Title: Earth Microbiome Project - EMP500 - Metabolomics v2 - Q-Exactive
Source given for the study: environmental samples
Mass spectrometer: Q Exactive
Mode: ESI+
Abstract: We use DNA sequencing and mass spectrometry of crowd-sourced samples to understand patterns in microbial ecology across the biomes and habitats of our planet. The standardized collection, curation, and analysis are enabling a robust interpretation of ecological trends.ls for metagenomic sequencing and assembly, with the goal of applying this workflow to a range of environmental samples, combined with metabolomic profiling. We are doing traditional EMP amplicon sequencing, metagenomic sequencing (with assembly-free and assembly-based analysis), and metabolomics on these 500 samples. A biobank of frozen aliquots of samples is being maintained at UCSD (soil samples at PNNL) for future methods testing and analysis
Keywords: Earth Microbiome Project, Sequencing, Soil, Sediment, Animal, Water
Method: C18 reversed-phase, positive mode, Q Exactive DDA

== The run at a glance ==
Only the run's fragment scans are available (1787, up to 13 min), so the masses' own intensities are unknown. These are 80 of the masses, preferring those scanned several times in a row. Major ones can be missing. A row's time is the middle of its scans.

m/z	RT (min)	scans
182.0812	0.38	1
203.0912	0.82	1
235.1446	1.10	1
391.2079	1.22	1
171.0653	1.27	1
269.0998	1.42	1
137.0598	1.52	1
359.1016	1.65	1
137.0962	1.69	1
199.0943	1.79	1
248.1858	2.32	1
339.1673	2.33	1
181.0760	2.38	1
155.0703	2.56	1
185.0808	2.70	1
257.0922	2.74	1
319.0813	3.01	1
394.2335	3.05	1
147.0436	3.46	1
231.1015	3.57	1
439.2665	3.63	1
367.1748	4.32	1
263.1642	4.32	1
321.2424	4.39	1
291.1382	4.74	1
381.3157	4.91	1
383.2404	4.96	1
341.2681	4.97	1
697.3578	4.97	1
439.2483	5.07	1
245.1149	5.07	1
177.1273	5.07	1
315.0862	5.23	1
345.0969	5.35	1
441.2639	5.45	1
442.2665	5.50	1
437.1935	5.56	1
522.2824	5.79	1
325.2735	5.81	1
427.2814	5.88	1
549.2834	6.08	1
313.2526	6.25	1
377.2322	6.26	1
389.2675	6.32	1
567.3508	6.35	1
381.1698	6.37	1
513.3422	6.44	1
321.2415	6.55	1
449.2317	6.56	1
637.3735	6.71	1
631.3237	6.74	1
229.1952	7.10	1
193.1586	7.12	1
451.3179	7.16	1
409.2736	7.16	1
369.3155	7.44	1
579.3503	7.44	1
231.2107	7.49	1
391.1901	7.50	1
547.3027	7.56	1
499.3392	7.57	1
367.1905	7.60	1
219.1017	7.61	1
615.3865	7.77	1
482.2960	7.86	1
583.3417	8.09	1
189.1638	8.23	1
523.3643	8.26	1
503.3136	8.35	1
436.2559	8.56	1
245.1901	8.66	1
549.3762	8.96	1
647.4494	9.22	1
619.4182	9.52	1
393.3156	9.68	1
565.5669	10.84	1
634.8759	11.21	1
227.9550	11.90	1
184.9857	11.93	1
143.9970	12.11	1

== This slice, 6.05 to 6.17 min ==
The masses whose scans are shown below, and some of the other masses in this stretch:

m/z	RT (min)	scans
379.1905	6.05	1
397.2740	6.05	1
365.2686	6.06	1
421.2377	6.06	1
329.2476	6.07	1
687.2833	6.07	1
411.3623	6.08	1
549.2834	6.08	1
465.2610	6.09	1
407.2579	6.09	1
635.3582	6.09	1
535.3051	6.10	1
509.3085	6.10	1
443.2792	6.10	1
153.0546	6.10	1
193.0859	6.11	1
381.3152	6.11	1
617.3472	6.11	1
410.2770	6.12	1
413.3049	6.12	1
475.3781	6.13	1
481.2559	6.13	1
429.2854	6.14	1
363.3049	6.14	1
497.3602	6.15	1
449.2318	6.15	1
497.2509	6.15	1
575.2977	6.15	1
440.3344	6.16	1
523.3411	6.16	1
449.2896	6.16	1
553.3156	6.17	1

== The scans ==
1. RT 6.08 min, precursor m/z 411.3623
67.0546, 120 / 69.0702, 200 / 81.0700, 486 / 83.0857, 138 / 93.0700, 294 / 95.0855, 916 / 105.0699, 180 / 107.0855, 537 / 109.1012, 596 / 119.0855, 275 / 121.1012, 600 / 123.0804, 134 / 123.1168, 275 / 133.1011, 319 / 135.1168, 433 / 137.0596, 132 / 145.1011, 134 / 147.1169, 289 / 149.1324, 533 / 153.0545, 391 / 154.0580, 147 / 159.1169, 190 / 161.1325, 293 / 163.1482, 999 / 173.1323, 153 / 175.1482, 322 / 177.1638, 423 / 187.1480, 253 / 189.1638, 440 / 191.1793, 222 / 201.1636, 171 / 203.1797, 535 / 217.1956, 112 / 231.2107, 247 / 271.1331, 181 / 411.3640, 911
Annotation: The ion is C29H47O+. Estimated probability 1.00.
Peaks: 411.3640 C29H47O+ precursor; 231.2107 C17H27+; 217.1956 C16H25+; 203.1797 C15H23+; 201.1636 C15H21+; 191.1793 C14H23+; 189.1638 C14H21+; 187.1480 C14H19+; 177.1638 C13H21+; 175.1482 C13H19+; 173.1323 C13H17+; 163.1482 C12H19+; 161.1325 C12H17+; 159.1169 C12H15+; 149.1324 C11H17+; 147.1169 C11H15+; 145.1011 C11H13+; 123.1168 C9H15+; 123.0804 C8H11O+; 119.0855 C9H11+; 109.1012 C8H13+; 107.0855 C8H11+; 105.0699 C8H9+; 95.0855 C7H11+; 93.0700 C7H9+; 83.0857 C6H11+; 81.0700 C6H9+; 69.0702 C5H9+; 67.0546 C5H7+

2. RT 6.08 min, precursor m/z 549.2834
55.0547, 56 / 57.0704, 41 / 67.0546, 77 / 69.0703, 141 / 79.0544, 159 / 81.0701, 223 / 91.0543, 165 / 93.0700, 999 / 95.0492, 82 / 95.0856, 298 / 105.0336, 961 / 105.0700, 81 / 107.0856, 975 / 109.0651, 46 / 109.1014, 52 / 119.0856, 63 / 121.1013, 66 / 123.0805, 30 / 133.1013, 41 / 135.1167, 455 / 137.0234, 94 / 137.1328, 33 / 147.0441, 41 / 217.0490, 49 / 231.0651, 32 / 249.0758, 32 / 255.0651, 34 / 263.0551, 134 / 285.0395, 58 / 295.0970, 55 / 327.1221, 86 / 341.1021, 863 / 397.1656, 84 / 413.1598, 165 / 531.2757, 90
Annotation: Formula candidates: C33H41O7+ 0.55. Under C33H41O7+: fragment formulas: 531.2757 C33H39O6+, 413.1598 C23H25O7+, 397.1656 C23H25O6+, 341.1021 C19H17O6+, 327.1221 C19H19O5+, 295.0970 C18H15O4+, 285.0395 C15H9O6+, 263.0551 C13H11O6+, 217.0490 C12H9O4+, 147.0441 C9H7O2+, 137.0234 C7H5O3+, 119.0856 C9H11+, 109.1014 C8H13+, 109.0651 C7H9O+, 107.0856 C8H11+, 105.0700 C8H9+, 105.0336 C7H5O+, 95.0856 C7H11+, 95.0492 C6H7O+, 93.0700 C7H9+, 91.0543 C7H7+, 81.0701 C6H9+, 79.0544 C6H7+, 69.0703 C5H9+, 67.0546 C5H7+, 57.0704 C4H9+, 55.0547 C4H7+.

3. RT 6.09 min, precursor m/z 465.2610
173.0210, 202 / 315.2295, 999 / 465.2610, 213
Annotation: Tentative composition C27H38NaO5+. Estimated probability 0.76. Likely class: Prenol lipids.
Peaks: 465.2610 C27H38NaO5+ precursor; 315.2295 C19H32NaO2+; 173.0210 C8H6NaO3+

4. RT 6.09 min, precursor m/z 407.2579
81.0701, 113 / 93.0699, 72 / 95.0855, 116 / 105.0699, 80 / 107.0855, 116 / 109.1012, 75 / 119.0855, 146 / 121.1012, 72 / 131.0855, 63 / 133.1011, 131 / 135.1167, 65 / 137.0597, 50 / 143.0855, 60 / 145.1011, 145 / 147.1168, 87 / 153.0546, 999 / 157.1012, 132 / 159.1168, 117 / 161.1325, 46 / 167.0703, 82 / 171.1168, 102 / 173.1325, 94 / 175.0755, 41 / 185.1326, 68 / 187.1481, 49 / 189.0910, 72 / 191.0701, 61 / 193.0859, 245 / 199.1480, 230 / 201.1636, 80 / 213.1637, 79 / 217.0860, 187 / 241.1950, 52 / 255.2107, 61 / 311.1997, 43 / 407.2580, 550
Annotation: Tentative composition C27H35O3+. Estimated probability 0.78.
Peaks: 407.2580 C27H35O3+ precursor; 311.1997 C21H27O2+ (loss of C6H8O); 255.2107 C19H27+; 241.1950 C18H25+; 217.0860 C13H13O3+; 213.1637 C16H21+; 201.1636 C15H21+; 199.1480 C15H19+; 193.0859 C11H13O3+; 191.0701 C11H11O3+; 189.0910 C12H13O2+; 187.1481 C14H19+; 185.1326 C14H17+; 175.0755 C11H11O2+; 173.1325 C13H17+; 171.1168 C13H15+; 167.0703 C9H11O3+; 161.1325 C12H17+; 159.1168 C12H15+; 157.1012 C12H13+; 153.0546 C8H9O3+; 147.1168 C11H15+; 145.1011 C11H13+; 143.0855 C11H11+; 137.0597 C8H9O2+; 131.0855 C10H11+; 119.0855 C9H11+; 109.1012 C8H13+; 107.0855 C8H11+; 105.0699 C8H9+; 95.0855 C7H11+; 93.0699 C7H9+; 81.0701 C6H9+

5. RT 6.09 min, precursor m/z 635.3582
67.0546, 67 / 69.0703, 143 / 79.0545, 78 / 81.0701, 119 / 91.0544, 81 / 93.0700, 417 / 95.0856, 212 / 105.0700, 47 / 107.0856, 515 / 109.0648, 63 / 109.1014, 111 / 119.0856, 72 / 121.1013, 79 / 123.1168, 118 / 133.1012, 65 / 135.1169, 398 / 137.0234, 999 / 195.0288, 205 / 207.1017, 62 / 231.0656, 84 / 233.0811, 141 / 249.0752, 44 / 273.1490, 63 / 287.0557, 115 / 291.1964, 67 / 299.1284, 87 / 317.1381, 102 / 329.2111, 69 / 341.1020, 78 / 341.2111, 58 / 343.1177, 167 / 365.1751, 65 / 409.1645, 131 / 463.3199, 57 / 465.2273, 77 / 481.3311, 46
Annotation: C38H51O8+; most likely C38H50O8 as [M+H]+. No structure assigned. Estimated probability 0.71.
Peaks: 481.3311 C31H45O4+; 465.2273 C28H33O6+; 463.3199 C31H43O3+; 409.1645 C24H25O6+; 365.1751 C23H25O4+; 343.1177 C19H19O6+; 341.2111 C22H29O3+; 341.1020 C19H17O6+; 329.2111 C21H29O3+; 317.1381 C18H21O5+; 299.1284 C18H19O4+; 291.1964 C18H27O3+; 287.0557 C15H11O6+; 273.1490 C17H21O3+; 249.0752 C13H13O5+; 233.0811 C13H13O4+; 231.0656 C13H11O4+; 207.1017 C12H15O3+; 195.0288 C9H7O5+; 137.0234 C7H5O3+; 123.1168 C9H15+; 119.0856 C9H11+; 109.1014 C8H13+; 109.0648 C7H9O+; 107.0856 C8H11+; 105.0700 C8H9+; 95.0856 C7H11+; 93.0700 C7H9+; 91.0544 C7H7+; 81.0701 C6H9+; 79.0545 C6H7+; 69.0703 C5H9+; 67.0546 C5H7+

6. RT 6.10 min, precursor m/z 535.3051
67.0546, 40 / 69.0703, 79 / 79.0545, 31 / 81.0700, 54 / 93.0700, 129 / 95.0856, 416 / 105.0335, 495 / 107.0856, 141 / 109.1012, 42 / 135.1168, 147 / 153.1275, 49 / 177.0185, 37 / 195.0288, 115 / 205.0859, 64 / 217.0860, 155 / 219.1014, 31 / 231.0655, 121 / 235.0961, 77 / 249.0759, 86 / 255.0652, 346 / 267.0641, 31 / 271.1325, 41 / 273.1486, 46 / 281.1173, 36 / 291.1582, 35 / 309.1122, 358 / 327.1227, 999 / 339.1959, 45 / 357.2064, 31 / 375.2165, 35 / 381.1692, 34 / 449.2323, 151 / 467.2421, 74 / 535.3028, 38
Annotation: Tentative composition C33H43O6+. Estimated probability 0.70.
Peaks: 535.3028 C33H43O6+ precursor; 467.2421 C28H35O6+ (loss of C5H8); 449.2323 C28H33O5+ (loss of C5H10O); 339.1959 C22H27O3+; 327.1227 C19H19O5+; 309.1122 C19H17O4+; 273.1486 C17H21O3+; 271.1325 C17H19O3+; 255.0652 C15H11O4+; 249.0759 C13H13O5+; 235.0961 C13H15O4+; 231.0655 C13H11O4+; 217.0860 C13H13O3+; 205.0859 C12H13O3+; 195.0288 C9H7O5+; 153.1275 C10H17O+; 109.1012 C8H13+; 107.0856 C8H11+; 105.0335 C7H5O+; 95.0856 C7H11+; 93.0700 C7H9+; 81.0700 C6H9+; 69.0703 C5H9+

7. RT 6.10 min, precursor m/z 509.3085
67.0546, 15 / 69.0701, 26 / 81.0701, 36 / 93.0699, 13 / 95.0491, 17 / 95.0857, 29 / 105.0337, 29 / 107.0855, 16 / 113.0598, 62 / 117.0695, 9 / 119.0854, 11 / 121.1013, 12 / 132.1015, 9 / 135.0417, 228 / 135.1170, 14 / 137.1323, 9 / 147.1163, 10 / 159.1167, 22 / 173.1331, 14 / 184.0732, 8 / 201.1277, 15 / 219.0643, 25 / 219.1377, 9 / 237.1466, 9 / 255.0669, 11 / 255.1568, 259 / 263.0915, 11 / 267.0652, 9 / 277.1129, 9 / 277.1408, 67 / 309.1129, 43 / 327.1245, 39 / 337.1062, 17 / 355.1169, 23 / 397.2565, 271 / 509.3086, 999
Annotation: The ion is C26H46NaO8+. Estimated probability 0.94.
Peaks: 509.3086 C26H46NaO8+ precursor; 397.2565 C20H38NaO6+; 277.1408 C14H22NaO4+; 255.1568 C12H24NaO4+; 219.0643 C12H11O4+; 201.1277 C14H17O+; 173.1331 C13H17+; 159.1167 C12H15+; 135.0417 C6H8NaO2+; 119.0854 C9H11+; 113.0598 C6H9O2+; 107.0855 C8H11+; 105.0337 C7H5O+; 95.0857 C7H11+; 95.0491 C6H7O+; 93.0699 C7H9+; 81.0701 C6H9+; 69.0701 C5H9+; 67.0546 C5H7+

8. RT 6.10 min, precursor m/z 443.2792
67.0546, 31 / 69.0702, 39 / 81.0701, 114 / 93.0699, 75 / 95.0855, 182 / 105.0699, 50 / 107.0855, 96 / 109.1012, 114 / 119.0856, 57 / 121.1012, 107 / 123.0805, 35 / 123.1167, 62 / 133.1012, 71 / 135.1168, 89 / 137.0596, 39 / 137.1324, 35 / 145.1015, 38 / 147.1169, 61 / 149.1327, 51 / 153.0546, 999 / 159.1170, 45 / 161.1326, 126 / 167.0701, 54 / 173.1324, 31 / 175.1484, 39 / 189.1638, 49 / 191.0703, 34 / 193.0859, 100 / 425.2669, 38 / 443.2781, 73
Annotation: The ion is C27H39O5+. Estimated probability 1.00. Likely class: Prenol lipids.
Peaks: 443.2781 C27H39O5+ precursor; 193.0859 C11H13O3+; 189.1638 C14H21+; 167.0701 C9H11O3+; 161.1326 C12H17+; 159.1170 C12H15+; 153.0546 C8H9O3+; 149.1327 C11H17+; 147.1169 C11H15+; 123.1167 C9H15+; 119.0856 C9H11+; 109.1012 C8H13+; 107.0855 C8H11+; 105.0699 C8H9+; 95.0855 C7H11+; 93.0699 C7H9+; 81.0701 C6H9+

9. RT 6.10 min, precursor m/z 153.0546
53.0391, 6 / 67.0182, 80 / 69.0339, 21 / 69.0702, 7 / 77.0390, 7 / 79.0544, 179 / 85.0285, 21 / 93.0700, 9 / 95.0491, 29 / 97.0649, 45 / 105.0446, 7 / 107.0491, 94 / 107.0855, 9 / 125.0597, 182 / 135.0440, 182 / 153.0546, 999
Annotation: The ion is C8H9O3+. Estimated probability 1.00.
Peaks: 153.0546 C8H9O3+ precursor; 135.0440 C8H7O2+ (loss of H2O); 125.0597 C7H9O2+ (loss of CO); 107.0491 C7H7O+ (loss of CH2O2); 97.0649 C6H9O+ (loss of C2O2); 95.0491 C6H7O+ (loss of C2H2O2); 85.0285 C4H5O2+ (loss of C4H4O); 79.0544 C6H7+ (loss of C2H2O3); 69.0339 C4H5O+ (loss of C4H4O2); 67.0182 C4H3O+ (loss of C4H6O2)

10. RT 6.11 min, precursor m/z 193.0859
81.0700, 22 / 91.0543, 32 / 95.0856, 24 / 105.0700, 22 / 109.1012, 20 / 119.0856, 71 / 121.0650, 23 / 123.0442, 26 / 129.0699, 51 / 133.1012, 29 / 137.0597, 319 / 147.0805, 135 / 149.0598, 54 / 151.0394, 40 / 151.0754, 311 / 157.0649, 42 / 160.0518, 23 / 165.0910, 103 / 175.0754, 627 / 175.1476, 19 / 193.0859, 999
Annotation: The ion is C11H13O3+. Estimated probability 1.00.
Peaks: 193.0859 C11H13O3+ precursor; 175.0754 C11H11O2+ (loss of H2O); 165.0910 C10H13O2+ (loss of CO); 157.0649 C11H9O+ (loss of 2 H2O); 151.0754 C9H11O2+ (loss of C2H2O); 151.0394 C8H7O3+ (loss of C3H6); 149.0598 C9H9O2+ (loss of C2H4O); 147.0805 C10H11O+ (loss of CH2O2); 137.0597 C8H9O2+ (loss of C3H4O); 129.0699 C10H9+ (loss of CH2O2 + H2O); 123.0442 C7H7O2+ (loss of C4H6O); 119.0856 C9H11+ (loss of C2H2O3); 91.0543 C7H7+

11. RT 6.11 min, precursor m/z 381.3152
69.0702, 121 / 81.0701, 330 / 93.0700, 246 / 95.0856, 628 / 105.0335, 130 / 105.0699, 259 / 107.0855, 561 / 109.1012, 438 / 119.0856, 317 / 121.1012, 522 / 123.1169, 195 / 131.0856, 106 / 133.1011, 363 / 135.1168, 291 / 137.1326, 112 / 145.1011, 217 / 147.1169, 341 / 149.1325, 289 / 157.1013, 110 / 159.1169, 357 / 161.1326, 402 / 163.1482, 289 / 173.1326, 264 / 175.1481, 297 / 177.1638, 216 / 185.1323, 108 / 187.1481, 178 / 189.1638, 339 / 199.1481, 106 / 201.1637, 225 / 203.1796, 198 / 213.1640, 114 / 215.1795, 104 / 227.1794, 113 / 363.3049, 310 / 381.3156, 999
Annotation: Tentative composition C27H41O+. Estimated probability 0.76.
Peaks: 381.3156 C27H41O+ precursor; 363.3049 C27H39+ (loss of H2O); 227.1794 C17H23+; 215.1795 C16H23+; 213.1640 C16H21+; 203.1796 C15H23+; 201.1637 C15H21+; 199.1481 C15H19+; 189.1638 C14H21+; 187.1481 C14H19+; 185.1323 C14H17+; 177.1638 C13H21+; 175.1481 C13H19+; 173.1326 C13H17+; 163.1482 C12H19+; 161.1326 C12H17+; 159.1169 C12H15+; 157.1013 C12H13+; 149.1325 C11H17+; 147.1169 C11H15+; 145.1011 C11H13+; 137.1326 C10H17+; 131.0856 C10H11+; 123.1169 C9H15+; 119.0856 C9H11+; 109.1012 C8H13+; 107.0855 C8H11+; 105.0699 C8H9+; 105.0335 C7H5O+; 95.0856 C7H11+; 93.0700 C7H9+; 81.0701 C6H9+; 69.0702 C5H9+

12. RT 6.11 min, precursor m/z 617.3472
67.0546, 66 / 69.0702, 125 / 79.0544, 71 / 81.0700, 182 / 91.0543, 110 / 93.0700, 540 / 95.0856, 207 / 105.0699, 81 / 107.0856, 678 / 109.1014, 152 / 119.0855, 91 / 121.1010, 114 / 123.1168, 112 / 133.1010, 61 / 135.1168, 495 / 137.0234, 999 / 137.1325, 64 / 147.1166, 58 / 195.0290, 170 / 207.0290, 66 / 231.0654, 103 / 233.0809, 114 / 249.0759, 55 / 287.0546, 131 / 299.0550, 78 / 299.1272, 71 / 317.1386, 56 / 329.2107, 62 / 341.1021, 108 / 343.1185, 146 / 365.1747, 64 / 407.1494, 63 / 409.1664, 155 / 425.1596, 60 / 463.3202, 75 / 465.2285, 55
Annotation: Appears at about the same time as scan 5, and together they fit one molecule, C38H50O8, as [M+H]+ there and [M+H-H2O]+ here. The ion is then C38H49O7+.
Peaks: 465.2285 C28H33O6+; 463.3202 C31H43O3+; 425.1596 C24H25O7+; 407.1494 C24H23O6+; 365.1747 C23H25O4+; 343.1185 C19H19O6+; 341.1021 C19H17O6+; 329.2107 C21H29O3+; 317.1386 C18H21O5+; 299.1272 C18H19O4+; 299.0550 C16H11O6+; 287.0546 C15H11O6+; 249.0759 C13H13O5+; 233.0809 C13H13O4+; 231.0654 C13H11O4+; 207.0290 C10H7O5+; 195.0290 C9H7O5+; 147.1166 C11H15+; 137.1325 C10H17+; 137.0234 C7H5O3+; 123.1168 C9H15+; 119.0855 C9H11+; 109.1014 C8H13+; 107.0856 C8H11+; 105.0699 C8H9+; 95.0856 C7H11+; 93.0700 C7H9+; 91.0543 C7H7+; 81.0700 C6H9+; 79.0544 C6H7+; 69.0702 C5H9+; 67.0546 C5H7+

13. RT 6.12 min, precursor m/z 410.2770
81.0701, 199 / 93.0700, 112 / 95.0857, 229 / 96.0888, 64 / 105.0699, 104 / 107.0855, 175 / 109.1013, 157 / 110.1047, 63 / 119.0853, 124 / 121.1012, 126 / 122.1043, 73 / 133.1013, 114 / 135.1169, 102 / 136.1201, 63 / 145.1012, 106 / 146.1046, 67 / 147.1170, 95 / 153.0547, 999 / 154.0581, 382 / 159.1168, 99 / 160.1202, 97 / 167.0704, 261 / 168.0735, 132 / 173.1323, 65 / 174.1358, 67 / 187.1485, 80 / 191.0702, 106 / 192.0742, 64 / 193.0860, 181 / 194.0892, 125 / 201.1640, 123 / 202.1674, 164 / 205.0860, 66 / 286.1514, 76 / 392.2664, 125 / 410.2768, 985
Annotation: Losses from the precursor: H2O to 392.2664. Fragments with one fitting formula: 173.1323 C13H17+, 167.0704 C9H11O3+, 159.1168 C12H15+, 153.0547 C8H9O3+, 147.1170 C11H15+, 145.1012 C11H13+, 119.0853 C9H11+, 109.1013 C8H13+, 107.0855 C8H11+, 105.0699 C8H9+, 95.0857 C7H11+, 93.0700 C7H9+, 81.0701 C6H9+.

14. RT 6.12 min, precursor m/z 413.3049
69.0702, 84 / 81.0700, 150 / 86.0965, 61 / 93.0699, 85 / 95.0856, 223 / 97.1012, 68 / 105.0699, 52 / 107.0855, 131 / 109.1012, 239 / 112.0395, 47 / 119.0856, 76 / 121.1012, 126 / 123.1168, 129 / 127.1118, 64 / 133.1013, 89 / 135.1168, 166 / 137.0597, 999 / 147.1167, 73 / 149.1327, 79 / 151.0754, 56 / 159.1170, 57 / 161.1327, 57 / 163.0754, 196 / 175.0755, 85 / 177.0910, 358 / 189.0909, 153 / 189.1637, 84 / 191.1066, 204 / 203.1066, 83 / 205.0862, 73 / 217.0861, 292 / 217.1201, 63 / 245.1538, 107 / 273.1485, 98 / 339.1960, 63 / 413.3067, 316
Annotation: The ion is C27H41O3+. Estimated probability 1.00.
Peaks: 413.3067 C27H41O3+ precursor; 273.1485 C17H21O3+; 245.1538 C16H21O2+; 217.0861 C13H13O3+; 205.0862 C12H13O3+; 203.1066 C13H15O2+; 191.1066 C12H15O2+; 189.1637 C14H21+; 189.0909 C12H13O2+; 177.0910 C11H13O2+; 175.0755 C11H11O2+; 163.0754 C10H11O2+; 161.1327 C12H17+; 159.1170 C12H15+; 151.0754 C9H11O2+; 149.1327 C11H17+; 147.1167 C11H15+; 137.0597 C8H9O2+; 127.1118 C8H15O+; 123.1168 C9H15+; 119.0856 C9H11+; 109.1012 C8H13+; 107.0855 C8H11+; 105.0699 C8H9+; 97.1012 C7H13+; 95.0856 C7H11+; 93.0699 C7H9+; 81.0700 C6H9+; 69.0702 C5H9+

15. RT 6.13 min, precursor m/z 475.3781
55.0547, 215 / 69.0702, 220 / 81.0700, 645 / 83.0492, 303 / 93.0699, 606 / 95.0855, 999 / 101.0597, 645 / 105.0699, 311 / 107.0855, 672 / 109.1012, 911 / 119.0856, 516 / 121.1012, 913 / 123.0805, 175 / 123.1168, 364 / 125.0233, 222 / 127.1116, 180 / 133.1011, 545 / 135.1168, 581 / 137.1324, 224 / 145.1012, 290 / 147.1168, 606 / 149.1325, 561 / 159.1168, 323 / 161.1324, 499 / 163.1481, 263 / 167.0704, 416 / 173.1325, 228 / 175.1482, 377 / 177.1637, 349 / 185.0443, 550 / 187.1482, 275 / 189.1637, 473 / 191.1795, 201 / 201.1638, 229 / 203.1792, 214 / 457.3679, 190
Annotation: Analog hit: 22-Hydoxy-2-hopen-1-one | CC(C)(O)C1CCC2(C)C1CCC1(C)C2CCC2C3(C)C(=O)C=CC(C)(C)C3CCC21C | [M+H]+ | delta +34.0055 | +H2O2. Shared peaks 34, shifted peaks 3. So [M+H]+ of C30H50O4. Likely change: two hydroxyls across a double bond. The scaffold is a hypothesis.
Peaks: 457.3679 C30H49O3+ (loss of H2O); 203.1792 C15H23+; 201.1638 C15H21+; 191.1795 C14H23+; 189.1637 C14H21+; 187.1482 C14H19+; 177.1637 C13H21+; 175.1482 C13H19+; 173.1325 C13H17+; 163.1481 C12H19+; 161.1324 C12H17+; 159.1168 C12H15+; 149.1325 C11H17+; 147.1168 C11H15+; 145.1012 C11H13+; 137.1324 C10H17+; 123.1168 C9H15+; 123.0805 C8H11O+; 119.0856 C9H11+; 109.1012 C8H13+; 107.0855 C8H11+; 105.0699 C8H9+; 101.0597 C5H9O2+; 95.0855 C7H11+; 93.0699 C7H9+; 81.0700 C6H9+; 69.0702 C5H9+

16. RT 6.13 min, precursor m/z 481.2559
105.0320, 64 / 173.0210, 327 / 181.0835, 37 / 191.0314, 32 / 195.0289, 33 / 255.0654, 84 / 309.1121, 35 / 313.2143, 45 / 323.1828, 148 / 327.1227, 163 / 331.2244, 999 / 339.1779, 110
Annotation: Tentative composition C22H42O9P+. This ion alone may not settle the call.

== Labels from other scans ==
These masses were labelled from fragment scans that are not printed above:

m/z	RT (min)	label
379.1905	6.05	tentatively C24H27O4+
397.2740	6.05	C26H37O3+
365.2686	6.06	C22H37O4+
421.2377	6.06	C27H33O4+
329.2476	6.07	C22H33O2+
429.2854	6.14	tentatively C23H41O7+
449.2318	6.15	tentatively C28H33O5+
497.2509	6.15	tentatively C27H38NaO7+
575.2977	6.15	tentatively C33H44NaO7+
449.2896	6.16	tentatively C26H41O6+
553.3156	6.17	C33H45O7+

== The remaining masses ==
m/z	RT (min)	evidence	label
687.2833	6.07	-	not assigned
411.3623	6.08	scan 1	C29H47O+
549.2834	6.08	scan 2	not assigned
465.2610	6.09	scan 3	tentatively C27H38NaO5+
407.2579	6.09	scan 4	tentatively C27H35O3+
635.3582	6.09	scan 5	probably C38H50O8 [M+H]+
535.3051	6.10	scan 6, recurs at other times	tentatively C33H43O6+ (perhaps background, or a peak's tail)
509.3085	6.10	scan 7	C26H46NaO8+
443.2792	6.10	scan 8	C27H39O5+
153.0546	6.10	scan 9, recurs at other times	C8H9O3+ (perhaps background, or a peak's tail)
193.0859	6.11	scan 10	C11H13O3+
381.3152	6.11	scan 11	tentatively C27H41O+
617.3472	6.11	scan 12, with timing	probably [M+H-H2O]+ of the molecule that gives 635.3582 (C38H50O8)
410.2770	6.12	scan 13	not assigned
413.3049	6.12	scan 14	C27H41O3+
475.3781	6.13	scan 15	probably C30H50O4 [M+H]+
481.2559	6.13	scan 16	tentatively C22H42O9P+
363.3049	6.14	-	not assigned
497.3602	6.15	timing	probably [M+Na]+ of the molecule that gives 475.3781 (C30H50O4)
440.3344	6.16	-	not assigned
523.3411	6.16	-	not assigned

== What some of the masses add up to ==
- At 6.09 min, 2 masses probably come from one molecule, C38H50O8: 635.3582 [M+H]+ and 617.3472 [M+H-H2O]+.
- At 6.13 min, 2 masses probably come from one molecule, C30H50O4: 475.3781 [M+H]+ and 497.3602 [M+Na]+.